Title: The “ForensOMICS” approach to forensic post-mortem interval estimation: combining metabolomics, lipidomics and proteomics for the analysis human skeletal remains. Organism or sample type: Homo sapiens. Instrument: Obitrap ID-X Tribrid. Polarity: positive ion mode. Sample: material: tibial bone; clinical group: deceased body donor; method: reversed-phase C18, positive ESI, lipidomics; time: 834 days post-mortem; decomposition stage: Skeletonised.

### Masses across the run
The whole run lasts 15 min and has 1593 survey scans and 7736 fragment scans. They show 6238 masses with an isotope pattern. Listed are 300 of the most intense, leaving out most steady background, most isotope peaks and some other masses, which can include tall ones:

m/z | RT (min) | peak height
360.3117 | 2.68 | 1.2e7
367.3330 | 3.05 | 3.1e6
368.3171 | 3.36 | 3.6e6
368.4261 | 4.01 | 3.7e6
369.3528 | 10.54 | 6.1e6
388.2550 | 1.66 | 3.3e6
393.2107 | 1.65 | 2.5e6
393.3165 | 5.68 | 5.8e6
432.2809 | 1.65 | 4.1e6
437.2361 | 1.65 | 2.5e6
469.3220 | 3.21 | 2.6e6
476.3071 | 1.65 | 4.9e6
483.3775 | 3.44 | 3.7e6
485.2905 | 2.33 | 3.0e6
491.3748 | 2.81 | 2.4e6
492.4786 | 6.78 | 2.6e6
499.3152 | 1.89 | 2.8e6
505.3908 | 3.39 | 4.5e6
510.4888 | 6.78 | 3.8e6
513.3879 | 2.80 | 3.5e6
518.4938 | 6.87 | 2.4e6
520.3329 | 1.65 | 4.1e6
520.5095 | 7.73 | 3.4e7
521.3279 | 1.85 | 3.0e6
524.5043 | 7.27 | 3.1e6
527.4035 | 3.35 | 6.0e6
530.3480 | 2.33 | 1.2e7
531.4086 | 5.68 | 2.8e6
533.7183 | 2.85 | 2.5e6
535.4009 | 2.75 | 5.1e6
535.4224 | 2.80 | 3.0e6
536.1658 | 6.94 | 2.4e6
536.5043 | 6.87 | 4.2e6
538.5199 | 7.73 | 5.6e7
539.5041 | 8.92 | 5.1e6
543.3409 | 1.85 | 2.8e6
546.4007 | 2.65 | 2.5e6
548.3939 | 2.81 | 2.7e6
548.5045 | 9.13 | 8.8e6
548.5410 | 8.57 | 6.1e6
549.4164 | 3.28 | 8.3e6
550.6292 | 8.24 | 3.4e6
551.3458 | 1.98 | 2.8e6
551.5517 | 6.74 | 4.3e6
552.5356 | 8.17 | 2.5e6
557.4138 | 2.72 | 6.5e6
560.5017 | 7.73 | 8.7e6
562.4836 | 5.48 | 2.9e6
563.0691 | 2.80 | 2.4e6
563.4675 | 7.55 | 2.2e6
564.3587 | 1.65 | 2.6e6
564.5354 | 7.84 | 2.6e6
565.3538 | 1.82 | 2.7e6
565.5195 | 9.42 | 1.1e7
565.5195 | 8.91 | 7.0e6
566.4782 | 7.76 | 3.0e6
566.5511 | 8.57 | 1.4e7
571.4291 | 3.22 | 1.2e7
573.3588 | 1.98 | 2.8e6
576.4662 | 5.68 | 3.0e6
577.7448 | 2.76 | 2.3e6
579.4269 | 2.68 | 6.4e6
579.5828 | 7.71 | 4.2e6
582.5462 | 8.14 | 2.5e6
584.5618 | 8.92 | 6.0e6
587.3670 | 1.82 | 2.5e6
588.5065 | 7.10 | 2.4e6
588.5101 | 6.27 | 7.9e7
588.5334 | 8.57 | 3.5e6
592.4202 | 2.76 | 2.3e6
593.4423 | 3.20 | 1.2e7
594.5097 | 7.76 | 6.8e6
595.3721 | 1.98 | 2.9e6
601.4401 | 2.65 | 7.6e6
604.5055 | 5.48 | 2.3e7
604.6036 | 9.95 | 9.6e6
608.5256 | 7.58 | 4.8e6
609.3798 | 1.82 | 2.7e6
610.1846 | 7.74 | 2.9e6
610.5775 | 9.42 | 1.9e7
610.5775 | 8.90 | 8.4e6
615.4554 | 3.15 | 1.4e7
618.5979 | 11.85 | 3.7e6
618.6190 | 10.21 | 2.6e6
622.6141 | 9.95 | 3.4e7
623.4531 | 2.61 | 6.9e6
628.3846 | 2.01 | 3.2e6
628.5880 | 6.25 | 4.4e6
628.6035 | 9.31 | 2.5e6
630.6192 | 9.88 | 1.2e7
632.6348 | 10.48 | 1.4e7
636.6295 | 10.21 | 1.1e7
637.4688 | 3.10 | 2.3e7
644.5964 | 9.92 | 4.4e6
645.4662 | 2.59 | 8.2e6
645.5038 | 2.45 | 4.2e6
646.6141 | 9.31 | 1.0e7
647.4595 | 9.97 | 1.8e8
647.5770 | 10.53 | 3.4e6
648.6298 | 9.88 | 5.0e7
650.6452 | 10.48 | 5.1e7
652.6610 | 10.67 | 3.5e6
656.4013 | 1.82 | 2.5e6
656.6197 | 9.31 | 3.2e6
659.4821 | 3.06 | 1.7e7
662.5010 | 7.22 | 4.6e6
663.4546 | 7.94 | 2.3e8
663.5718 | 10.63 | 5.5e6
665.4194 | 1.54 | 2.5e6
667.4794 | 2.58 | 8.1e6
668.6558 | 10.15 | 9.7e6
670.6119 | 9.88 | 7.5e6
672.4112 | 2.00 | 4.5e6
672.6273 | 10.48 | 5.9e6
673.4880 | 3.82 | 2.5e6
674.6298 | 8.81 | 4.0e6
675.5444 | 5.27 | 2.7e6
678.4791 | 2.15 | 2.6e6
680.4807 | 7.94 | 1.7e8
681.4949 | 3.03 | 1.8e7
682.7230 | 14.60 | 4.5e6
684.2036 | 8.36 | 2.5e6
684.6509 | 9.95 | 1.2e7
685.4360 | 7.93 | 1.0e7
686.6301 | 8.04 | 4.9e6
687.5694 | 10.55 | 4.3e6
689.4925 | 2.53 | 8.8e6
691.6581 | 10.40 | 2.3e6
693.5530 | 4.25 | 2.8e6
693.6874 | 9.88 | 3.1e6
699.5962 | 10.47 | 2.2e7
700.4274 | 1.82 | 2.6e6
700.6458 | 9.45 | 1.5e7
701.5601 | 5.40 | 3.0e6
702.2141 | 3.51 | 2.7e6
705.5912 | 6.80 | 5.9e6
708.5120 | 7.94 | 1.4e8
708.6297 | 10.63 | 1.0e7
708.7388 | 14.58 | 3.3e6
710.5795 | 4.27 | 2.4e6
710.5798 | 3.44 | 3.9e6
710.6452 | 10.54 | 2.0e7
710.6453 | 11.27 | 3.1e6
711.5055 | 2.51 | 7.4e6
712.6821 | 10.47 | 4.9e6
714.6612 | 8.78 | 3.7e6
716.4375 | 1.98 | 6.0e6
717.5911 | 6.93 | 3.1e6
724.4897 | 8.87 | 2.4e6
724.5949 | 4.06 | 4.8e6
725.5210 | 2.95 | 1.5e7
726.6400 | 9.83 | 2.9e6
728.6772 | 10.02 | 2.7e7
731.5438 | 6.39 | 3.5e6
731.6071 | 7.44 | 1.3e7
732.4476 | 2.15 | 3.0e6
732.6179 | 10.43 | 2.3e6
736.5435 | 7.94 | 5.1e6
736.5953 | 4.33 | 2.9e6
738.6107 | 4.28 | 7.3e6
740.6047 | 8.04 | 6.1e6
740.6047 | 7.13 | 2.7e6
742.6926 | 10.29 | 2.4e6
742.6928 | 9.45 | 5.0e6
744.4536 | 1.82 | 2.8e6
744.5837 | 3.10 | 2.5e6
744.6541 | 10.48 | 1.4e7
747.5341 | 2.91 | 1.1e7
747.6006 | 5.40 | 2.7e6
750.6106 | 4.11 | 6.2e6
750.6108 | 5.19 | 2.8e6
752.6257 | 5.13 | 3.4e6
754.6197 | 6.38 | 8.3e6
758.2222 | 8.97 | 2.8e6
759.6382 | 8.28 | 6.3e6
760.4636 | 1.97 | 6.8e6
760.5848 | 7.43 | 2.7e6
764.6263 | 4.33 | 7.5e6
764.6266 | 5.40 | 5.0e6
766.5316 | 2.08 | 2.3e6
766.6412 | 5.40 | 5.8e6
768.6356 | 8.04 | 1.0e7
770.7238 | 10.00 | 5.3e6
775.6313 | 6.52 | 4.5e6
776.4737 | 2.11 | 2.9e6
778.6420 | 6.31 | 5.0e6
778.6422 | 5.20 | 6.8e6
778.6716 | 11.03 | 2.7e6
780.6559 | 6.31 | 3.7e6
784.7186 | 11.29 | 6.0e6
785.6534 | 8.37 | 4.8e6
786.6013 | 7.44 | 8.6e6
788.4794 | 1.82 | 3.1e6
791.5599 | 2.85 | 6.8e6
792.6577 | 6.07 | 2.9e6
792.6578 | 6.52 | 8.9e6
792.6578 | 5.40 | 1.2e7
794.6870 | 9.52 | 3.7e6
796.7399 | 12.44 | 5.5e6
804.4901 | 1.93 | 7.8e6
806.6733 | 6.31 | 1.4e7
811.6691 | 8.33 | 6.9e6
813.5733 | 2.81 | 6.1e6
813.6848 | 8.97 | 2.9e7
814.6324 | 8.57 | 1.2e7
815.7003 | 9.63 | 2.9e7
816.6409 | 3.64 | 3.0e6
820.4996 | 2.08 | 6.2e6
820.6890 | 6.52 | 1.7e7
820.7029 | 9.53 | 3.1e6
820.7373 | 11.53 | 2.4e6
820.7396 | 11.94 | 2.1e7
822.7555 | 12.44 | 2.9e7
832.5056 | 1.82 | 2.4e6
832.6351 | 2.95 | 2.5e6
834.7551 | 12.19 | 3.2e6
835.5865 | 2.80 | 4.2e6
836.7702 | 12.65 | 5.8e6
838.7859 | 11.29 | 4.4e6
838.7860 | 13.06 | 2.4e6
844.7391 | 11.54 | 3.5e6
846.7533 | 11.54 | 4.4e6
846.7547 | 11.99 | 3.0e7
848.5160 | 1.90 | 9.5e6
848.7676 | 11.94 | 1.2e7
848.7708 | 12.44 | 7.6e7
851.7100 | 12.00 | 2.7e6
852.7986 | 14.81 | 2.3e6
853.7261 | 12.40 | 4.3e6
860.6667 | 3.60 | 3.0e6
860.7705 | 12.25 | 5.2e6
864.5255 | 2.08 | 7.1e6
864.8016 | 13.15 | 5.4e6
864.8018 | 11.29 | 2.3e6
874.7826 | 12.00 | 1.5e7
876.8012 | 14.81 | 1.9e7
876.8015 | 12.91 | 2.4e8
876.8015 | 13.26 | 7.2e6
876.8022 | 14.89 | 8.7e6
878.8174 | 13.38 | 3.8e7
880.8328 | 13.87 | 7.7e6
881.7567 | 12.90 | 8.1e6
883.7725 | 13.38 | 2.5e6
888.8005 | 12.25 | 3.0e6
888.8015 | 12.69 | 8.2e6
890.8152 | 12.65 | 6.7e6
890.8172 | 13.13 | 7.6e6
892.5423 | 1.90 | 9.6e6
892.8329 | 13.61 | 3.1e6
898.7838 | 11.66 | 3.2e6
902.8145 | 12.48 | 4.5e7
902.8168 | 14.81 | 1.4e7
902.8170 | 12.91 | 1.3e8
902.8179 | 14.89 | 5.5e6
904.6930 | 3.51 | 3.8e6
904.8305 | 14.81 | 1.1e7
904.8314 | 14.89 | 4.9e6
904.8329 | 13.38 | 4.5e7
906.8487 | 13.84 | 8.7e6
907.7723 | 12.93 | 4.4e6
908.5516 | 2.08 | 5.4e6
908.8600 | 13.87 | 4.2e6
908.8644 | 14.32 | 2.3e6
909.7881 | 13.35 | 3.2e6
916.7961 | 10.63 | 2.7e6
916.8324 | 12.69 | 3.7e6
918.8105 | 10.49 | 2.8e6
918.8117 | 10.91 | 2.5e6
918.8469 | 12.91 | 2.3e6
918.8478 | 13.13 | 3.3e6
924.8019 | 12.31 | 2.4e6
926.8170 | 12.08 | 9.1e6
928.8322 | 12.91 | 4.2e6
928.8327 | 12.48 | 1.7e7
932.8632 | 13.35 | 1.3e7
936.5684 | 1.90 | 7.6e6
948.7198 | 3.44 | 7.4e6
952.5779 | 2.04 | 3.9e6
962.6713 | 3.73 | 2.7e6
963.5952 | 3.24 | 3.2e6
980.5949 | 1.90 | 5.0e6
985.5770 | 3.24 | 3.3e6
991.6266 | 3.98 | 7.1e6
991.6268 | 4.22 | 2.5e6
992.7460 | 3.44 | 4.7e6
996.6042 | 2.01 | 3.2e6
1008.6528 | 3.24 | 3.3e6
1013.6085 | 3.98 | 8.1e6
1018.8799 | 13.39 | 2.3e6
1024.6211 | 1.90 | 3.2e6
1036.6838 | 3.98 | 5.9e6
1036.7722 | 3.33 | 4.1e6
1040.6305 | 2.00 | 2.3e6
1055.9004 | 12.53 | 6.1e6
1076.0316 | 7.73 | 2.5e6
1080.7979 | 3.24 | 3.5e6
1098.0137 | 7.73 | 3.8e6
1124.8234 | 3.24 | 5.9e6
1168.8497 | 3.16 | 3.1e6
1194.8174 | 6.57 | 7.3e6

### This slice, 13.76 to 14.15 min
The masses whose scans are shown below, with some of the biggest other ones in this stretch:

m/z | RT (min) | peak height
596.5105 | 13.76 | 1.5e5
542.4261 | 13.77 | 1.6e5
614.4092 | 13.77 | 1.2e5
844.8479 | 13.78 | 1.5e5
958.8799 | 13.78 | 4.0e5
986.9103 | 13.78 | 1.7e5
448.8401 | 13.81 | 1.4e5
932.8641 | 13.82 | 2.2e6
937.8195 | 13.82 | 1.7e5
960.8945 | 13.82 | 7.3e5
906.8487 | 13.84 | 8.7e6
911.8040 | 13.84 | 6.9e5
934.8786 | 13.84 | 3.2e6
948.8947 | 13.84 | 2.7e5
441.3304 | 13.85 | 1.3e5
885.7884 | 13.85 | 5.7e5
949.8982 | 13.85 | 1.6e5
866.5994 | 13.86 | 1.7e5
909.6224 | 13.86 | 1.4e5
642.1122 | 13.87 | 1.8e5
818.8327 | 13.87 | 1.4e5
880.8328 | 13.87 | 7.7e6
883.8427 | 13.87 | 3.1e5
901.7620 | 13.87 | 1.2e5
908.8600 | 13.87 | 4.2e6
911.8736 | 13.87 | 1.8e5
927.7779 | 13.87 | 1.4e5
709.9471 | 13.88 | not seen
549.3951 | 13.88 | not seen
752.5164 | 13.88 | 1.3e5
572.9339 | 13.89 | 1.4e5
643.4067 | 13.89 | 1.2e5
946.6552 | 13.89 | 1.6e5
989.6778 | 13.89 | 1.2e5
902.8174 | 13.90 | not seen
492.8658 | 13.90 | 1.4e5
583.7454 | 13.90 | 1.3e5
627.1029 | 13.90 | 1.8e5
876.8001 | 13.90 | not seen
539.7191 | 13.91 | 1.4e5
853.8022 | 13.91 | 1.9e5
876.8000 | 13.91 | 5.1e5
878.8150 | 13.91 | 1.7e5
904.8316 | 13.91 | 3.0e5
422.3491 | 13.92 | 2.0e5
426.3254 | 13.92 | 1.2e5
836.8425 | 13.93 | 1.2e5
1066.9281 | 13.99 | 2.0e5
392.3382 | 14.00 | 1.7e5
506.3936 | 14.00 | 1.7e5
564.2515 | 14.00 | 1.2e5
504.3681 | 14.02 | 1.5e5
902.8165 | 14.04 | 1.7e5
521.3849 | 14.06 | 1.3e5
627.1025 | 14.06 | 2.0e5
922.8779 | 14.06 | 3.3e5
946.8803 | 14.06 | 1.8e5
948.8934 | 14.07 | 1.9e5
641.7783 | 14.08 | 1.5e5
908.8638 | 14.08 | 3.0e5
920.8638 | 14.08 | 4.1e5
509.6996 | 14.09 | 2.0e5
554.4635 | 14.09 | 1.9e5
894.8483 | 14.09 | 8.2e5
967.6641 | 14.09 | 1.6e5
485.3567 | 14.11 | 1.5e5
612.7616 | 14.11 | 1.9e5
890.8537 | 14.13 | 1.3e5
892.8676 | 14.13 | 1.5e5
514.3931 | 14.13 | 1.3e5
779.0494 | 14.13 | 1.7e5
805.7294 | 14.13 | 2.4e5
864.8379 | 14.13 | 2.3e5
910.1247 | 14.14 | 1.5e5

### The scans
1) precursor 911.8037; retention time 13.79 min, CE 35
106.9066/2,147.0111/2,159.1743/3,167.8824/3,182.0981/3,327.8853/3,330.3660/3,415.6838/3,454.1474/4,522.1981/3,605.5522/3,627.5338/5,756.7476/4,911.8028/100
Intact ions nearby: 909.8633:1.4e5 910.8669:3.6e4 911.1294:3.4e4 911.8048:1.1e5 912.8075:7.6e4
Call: Ion formula probably C59H107O6+. A better scan would help confirm this.

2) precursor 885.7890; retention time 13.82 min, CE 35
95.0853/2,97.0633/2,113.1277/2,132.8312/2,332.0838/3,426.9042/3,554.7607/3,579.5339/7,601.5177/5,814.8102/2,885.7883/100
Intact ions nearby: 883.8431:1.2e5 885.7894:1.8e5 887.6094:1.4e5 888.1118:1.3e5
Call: Ion formula probably C55H106NaO6+.
Peaks: 885.7883 = C55H106NaO6+ (precursor) | 601.5177 = C37H70NaO4+ | 97.0633 = C4H10NaO+ | 95.0853 = C7H11+

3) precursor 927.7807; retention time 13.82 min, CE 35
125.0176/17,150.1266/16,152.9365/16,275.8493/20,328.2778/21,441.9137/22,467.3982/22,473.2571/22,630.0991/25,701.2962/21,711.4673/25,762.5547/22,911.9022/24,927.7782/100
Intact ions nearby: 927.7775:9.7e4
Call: Composition C57H108KO6+; not identified further. Another ion of the same compound would help confirm this. Some main peaks are unassigned, so the spectrum may be mixed.

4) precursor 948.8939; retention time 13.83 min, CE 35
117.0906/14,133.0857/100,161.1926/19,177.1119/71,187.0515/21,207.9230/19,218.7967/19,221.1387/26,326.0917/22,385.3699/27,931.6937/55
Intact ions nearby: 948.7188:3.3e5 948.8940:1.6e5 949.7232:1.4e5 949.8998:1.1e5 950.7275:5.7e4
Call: Ion formula probably C60H118NO6+. A better scan would help confirm this. Estimated probability 0.71. The spectrum may be mixed.
Peaks: 385.3699 = C27H47N+• | 117.0906 = C6H13O2+

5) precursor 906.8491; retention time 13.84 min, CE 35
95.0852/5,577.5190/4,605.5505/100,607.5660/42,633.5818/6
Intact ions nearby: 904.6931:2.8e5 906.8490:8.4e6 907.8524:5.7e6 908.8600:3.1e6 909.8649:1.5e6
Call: Elutes with scan 3, and together they fit one molecule, C57H108O6, as [M+K]+ there and [M+NH4]+ here. triacylglycerol; TG 54:1; C57H108O6; [M+NH4]+. Only the total of carbons and double bonds is known.
Peaks: 633.5818 = C41H77O4+ | 607.5660 = C39H75O4+ | 605.5505 = C39H73O4+ | 577.5190 = C37H69O4+ | 95.0852 = C7H11+

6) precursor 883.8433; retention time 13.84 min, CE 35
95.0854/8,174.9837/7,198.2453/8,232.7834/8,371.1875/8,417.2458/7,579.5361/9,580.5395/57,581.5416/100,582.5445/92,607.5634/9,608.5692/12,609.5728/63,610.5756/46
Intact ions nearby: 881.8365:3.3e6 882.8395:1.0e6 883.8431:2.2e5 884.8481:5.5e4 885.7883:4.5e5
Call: Low-mass fragments fit 95.0854 C7H11+.

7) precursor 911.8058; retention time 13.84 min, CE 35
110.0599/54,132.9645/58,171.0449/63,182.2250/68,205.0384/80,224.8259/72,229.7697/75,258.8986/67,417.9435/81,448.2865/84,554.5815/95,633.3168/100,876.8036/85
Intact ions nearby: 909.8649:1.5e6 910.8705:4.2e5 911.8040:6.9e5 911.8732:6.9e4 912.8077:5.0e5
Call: Appears at about the same time as scan 5, and the two masses fit one molecule, C57H108O6, as [M+NH4]+ there and [M+Na]+ here. That would make the ion C57H108NaO6+.

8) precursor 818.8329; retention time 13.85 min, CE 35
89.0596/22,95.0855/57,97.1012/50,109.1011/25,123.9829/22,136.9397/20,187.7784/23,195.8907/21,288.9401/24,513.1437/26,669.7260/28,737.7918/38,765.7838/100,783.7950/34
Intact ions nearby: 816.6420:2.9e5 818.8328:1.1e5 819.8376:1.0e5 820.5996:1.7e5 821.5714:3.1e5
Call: Tentatively the lipid Cer 54:0;O3 (C54H109NO4, [M+H-H2O]+). Estimated probability 0.51.
Peaks: 783.7950 = C54H103O2+ (H2O + NH3 lost) | 765.7838 = C54H101O+ (2 H2O + NH3 lost) | 737.7918 = C53H101+ | 669.7260 = C48H93+ (C6H15NO3 lost) | 109.1011 = C8H13+ | 97.1012 = C7H13+ | 95.0855 = C7H11+

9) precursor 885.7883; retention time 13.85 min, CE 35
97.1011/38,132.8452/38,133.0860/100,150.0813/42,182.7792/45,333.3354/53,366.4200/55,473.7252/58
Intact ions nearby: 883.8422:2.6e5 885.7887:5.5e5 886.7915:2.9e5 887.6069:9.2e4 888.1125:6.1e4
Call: Composition C55H106NaO6+; not identified further. A better scan would help confirm this. Some main peaks are unassigned, so the spectrum may be mixed.

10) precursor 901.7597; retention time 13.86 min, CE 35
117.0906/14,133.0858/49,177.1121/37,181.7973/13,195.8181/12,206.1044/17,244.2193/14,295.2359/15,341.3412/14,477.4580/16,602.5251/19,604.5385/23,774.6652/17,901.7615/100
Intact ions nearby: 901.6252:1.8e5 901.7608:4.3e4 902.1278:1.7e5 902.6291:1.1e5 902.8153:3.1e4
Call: Appears at about the same time as scan 2, and the two masses fit one molecule, C55H106O6, as [M+Na]+ there and [M+K]+ here. That would make the ion C55H106KO6+.

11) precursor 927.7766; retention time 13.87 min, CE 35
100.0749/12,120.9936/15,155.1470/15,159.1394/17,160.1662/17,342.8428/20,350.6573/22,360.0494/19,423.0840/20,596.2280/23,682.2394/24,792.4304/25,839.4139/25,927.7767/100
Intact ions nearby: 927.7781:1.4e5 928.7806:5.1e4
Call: Composition C57H108KO6+; not identified further. Another ion of the same compound would help confirm this. Some main peaks are unassigned, so the spectrum may be mixed.

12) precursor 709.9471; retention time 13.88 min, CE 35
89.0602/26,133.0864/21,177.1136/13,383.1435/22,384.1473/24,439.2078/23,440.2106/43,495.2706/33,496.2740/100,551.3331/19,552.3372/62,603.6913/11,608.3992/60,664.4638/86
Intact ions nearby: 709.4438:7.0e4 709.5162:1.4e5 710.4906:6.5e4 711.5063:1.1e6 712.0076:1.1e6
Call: Low-mass fragments fit 89.0602 C4H9O2+. Commonly read as 89.0602 (polyethylene glycol unit), though other structures fit.

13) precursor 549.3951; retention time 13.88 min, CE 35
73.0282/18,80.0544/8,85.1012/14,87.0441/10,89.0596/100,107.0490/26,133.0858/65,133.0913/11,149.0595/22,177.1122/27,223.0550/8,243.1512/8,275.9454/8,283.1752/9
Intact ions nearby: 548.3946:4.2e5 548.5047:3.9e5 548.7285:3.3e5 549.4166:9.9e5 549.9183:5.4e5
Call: Low-mass fragments fit 107.0490 C7H7O+, 89.0596 C4H9O2+, 87.0441 C4H7O2+, 85.1012 C6H13+, 73.0282 C3H5O2+. Commonly read as 89.0596 (polyethylene glycol unit), though other structures fit.

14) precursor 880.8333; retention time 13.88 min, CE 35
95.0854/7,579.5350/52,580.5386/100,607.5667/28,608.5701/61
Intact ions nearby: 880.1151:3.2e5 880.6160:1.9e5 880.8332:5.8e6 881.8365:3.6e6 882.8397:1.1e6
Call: Appears at about the same time as scan 2, and together they fit one molecule, C55H106O6, as [M+Na]+ there and [M+NH4]+ here. [M+NH4]+ of TG 52:0, C55H106O6 (rule-based lipid annotation). Only the total of carbons and double bonds is known.
Peaks: 607.5667 = C39H75O4+ | 579.5350 = C37H71O4+ | 95.0854 = C7H11+

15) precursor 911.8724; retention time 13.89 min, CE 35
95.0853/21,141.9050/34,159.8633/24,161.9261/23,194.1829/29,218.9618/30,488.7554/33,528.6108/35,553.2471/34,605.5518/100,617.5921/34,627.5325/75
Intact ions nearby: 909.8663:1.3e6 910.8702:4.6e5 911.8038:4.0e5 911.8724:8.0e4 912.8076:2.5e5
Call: Ion formula probably C56H115N2O6+. Another ion of the same compound would help confirm this. The spectrum may be mixed.

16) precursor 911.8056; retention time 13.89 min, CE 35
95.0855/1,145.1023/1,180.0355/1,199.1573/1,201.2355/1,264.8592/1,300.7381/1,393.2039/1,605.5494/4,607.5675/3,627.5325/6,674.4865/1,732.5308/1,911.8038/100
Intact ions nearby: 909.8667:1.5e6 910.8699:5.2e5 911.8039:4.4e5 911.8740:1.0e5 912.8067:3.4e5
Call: Elutes with scan 5, and together they fit one molecule, C57H108O6, as [M+NH4]+ there and [M+Na]+ here. So this ion is probably C57H108NaO6+.
Peaks: 911.8038 = C57H108NaO6+ (precursor) | 627.5325 = C39H72NaO4+ | 607.5675 = C39H75O4+ | 95.0855 = C7H11+

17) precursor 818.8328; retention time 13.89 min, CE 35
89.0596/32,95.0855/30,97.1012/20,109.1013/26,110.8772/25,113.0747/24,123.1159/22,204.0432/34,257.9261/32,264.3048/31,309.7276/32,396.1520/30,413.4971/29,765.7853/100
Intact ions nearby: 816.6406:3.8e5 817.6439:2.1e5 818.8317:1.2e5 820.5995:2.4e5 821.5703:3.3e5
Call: Probably Cer 54:0;O3, C54H109NO4, as [M+H-H2O]+.

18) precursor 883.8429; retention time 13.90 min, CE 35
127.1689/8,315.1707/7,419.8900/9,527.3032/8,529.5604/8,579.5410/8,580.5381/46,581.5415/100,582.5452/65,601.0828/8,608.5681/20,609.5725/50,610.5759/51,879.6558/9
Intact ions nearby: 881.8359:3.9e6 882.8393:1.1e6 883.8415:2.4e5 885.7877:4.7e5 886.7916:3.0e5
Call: No annotation.

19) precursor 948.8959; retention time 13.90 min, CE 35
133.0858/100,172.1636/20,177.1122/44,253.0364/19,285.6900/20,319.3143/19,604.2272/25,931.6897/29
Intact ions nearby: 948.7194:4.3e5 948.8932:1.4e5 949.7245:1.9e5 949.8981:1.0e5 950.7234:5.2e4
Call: Ion formula probably C60H118NO6+. The spectrum may be mixed.

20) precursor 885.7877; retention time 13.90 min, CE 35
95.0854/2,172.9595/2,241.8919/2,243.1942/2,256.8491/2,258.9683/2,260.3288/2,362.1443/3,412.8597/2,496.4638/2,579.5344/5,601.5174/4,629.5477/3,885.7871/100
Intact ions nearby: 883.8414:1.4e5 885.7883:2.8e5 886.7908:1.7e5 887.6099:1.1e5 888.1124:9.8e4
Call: Elutes with scan 14, and the two masses fit one molecule, C55H106O6, as [M+NH4]+ there and [M+Na]+ here. That would make the ion C55H106NaO6+.

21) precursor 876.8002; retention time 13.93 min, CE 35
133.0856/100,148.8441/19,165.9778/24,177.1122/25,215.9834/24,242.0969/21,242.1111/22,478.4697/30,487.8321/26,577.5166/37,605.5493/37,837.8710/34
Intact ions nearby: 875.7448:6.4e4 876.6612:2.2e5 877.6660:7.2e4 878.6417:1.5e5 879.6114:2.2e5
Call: Ion formula probably C55H106NO6+.

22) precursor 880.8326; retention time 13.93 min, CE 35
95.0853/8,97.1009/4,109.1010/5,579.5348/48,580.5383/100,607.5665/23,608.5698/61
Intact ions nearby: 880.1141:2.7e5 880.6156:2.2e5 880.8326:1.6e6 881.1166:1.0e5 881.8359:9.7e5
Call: Comes out with scan 2, and the two masses fit one molecule, C55H106O6, as [M+Na]+ there and [M+NH4]+ here. Lipid: TG 52:0 (C55H106O6, [M+NH4]+).
Peaks: 607.5665 = C39H75O4+ | 579.5348 = C37H71O4+ | 109.1010 = C8H13+ | 97.1009 = C7H13+ | 95.0853 = C7H11+

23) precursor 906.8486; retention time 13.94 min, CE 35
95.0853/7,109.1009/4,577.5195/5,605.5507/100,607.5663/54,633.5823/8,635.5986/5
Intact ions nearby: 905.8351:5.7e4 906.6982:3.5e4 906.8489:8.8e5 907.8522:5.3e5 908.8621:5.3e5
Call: Elutes with scan 3, and together they fit one molecule, C57H108O6, as [M+K]+ there and [M+NH4]+ here. [M+NH4]+ of TG 54:1, C57H108O6 (rule-based lipid annotation).
Peaks: 635.5986 = C41H79O4+ | 633.5823 = C41H77O4+ | 607.5663 = C39H75O4+ | 605.5507 = C39H73O4+ | 577.5195 = C37H69O4+ | 109.1009 = C8H13+ | 95.0853 = C7H11+

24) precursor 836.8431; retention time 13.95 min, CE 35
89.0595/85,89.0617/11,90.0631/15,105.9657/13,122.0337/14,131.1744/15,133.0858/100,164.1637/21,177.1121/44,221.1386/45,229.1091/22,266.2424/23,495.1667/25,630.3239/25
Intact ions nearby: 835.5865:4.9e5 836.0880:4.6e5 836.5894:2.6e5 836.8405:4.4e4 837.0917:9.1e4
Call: Low-mass fragments fit 89.0595 C4H9O2+. Commonly read as 89.0595 (polyethylene glycol unit), though other structures fit. The spectrum may be mixed.

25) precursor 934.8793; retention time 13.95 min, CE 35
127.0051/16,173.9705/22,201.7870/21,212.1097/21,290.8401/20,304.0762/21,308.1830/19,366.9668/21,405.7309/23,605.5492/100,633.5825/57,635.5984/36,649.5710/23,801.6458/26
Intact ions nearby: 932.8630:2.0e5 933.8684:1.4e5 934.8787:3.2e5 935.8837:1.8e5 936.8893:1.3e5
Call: Composition C59H116NO6+; not identified further.

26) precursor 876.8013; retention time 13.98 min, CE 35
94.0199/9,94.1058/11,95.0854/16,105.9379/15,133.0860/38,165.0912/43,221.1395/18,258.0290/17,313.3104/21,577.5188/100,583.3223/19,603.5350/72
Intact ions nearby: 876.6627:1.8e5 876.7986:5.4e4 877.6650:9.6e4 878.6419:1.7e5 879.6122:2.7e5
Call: Ion formula probably C55H106NO6+. The spectrum may be mixed.
Peaks: 603.5350 = C39H71O4+ | 577.5188 = C37H69O4+ | 313.3104 = C20H41O2+ | 165.0912 = C10H13O2+ | 95.0854 = C7H11+

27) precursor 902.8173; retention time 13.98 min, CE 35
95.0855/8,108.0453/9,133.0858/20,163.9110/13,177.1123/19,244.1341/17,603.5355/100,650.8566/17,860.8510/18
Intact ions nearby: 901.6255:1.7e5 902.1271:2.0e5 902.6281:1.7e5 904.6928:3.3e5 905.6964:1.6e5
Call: triacylglycerol; TG 54:3; C57H104O6; [M+NH4]+.
Peaks: 603.5355 = C39H71O4+ | 108.0453 = C6H6NO+ | 95.0855 = C7H11+

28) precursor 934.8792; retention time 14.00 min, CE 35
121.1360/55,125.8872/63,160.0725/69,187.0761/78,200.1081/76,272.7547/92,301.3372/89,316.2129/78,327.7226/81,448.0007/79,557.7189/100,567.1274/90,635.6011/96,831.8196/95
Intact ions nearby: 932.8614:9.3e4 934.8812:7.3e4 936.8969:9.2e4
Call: Ion formula probably C59H116NO6+. Some main peaks are unassigned, so the spectrum may be mixed.

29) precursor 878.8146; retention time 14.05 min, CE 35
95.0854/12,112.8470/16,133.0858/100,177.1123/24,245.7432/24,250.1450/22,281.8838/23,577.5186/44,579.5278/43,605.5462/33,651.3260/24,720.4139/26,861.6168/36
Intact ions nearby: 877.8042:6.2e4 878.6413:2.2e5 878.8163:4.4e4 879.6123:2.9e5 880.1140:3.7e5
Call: Composition C55H108NO6+; not identified further. A better scan would help confirm this. The spectrum may be mixed.

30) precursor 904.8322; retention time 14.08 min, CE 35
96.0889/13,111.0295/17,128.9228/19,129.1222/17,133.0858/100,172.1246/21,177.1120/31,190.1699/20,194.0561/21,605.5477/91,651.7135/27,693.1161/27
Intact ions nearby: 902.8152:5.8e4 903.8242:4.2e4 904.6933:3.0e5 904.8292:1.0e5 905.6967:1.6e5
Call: Ion formula probably C57H110NO6+. The spectrum may be mixed.

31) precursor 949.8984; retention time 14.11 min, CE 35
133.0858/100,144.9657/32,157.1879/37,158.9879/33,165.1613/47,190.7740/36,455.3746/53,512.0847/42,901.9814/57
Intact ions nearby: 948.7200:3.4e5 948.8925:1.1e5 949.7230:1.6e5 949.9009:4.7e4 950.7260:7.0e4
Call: Ion formula probably C60H118NO6+. The selected precursor is its M+1 isotope peak. The spectrum may be mixed.

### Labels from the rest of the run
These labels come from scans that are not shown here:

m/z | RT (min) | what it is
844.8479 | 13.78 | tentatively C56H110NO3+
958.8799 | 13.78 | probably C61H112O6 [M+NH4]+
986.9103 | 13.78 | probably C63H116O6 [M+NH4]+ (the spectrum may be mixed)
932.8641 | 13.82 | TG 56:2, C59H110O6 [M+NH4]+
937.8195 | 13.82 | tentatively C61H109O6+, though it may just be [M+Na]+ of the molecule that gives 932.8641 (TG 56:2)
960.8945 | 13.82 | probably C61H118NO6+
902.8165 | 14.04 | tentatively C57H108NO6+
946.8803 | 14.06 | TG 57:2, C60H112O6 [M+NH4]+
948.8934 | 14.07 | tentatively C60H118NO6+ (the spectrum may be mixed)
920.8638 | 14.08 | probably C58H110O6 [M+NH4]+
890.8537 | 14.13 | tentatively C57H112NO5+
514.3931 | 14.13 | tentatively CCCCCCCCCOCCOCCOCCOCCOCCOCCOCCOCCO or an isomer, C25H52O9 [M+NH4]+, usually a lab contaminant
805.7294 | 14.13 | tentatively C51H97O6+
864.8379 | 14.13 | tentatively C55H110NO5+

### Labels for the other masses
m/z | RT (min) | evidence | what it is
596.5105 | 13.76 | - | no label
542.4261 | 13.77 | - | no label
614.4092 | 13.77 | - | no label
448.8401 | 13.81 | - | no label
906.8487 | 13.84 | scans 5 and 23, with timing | probably [M+NH4]+ of the molecule that gives 927.7779 (C57H108O6)
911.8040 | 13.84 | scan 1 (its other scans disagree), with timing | tentatively C59H107O6+, though it may just be [M+Na]+ of the molecule that gives 906.8487 (TG 54:1)
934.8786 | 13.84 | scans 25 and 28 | probably C59H116NO6+
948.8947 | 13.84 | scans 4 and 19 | tentatively C60H118NO6+ (the spectrum may be mixed)
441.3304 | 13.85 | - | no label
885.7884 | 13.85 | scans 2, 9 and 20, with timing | probably [M+Na]+ of the molecule that gives 880.8328 (TG 52:0)
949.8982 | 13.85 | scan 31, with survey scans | probably an isotope peak of 948.8947
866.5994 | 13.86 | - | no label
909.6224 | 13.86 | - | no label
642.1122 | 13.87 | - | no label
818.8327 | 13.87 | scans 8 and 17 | likely Cer 54:0;O3, C54H109NO4 [M+H-H2O]+
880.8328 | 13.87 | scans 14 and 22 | TG 52:0, C55H106O6 [M+NH4]+
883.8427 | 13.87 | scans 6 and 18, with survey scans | probably an isotope peak of 880.8328
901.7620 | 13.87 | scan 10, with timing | probably [M+K]+ of the molecule that gives 880.8328 (TG 52:0)
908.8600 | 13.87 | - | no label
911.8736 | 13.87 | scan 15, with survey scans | probably an isotope peak of 908.8600, and not the ion that its scan alone suggests
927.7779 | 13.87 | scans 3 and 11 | probably C57H108KO6+ (the spectrum may be mixed), which with 906.8487 fits [M+K]+ of C57H108O6
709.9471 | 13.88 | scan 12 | no label
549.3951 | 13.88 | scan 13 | no label
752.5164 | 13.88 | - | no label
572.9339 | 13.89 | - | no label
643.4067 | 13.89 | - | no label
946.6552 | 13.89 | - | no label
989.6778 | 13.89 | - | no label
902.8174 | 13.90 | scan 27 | TG 54:3, C57H104O6 [M+NH4]+ (not in the survey scan, so doubtful)
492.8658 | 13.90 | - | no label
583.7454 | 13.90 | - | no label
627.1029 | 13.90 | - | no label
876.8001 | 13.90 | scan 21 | tentatively C55H106NO6+ (not in the survey scan, so doubtful)
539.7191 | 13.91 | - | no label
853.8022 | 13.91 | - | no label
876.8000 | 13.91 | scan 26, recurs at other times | tentatively C55H106NO6+ (the spectrum may be mixed) (perhaps background, or a peak's tail)
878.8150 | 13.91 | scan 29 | probably C55H108NO6+ (the spectrum may be mixed)
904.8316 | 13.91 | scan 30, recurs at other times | tentatively C57H110NO6+ (the spectrum may be mixed) (perhaps background, or a peak's tail)
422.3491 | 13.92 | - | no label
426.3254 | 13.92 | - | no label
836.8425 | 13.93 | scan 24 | no label
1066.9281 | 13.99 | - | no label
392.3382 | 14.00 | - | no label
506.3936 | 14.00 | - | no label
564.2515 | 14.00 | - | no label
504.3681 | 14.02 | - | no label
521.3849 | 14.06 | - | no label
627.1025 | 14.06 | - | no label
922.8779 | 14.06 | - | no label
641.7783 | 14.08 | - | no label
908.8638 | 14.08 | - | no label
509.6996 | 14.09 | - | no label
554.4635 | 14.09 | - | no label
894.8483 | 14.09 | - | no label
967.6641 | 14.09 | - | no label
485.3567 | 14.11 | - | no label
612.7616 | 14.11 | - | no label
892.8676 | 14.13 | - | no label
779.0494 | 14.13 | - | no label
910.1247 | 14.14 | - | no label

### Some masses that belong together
- At 13.87 min, 3 masses probably come from one molecule, TG 52:0 (C55H106O6): 880.8328 [M+NH4]+, 885.7884 [M+Na]+ and 901.7620 [M+K]+.
- At 13.87 min, 2 masses probably come from one molecule, C57H108O6: 927.7779 [M+K]+ and 906.8487 [M+NH4]+.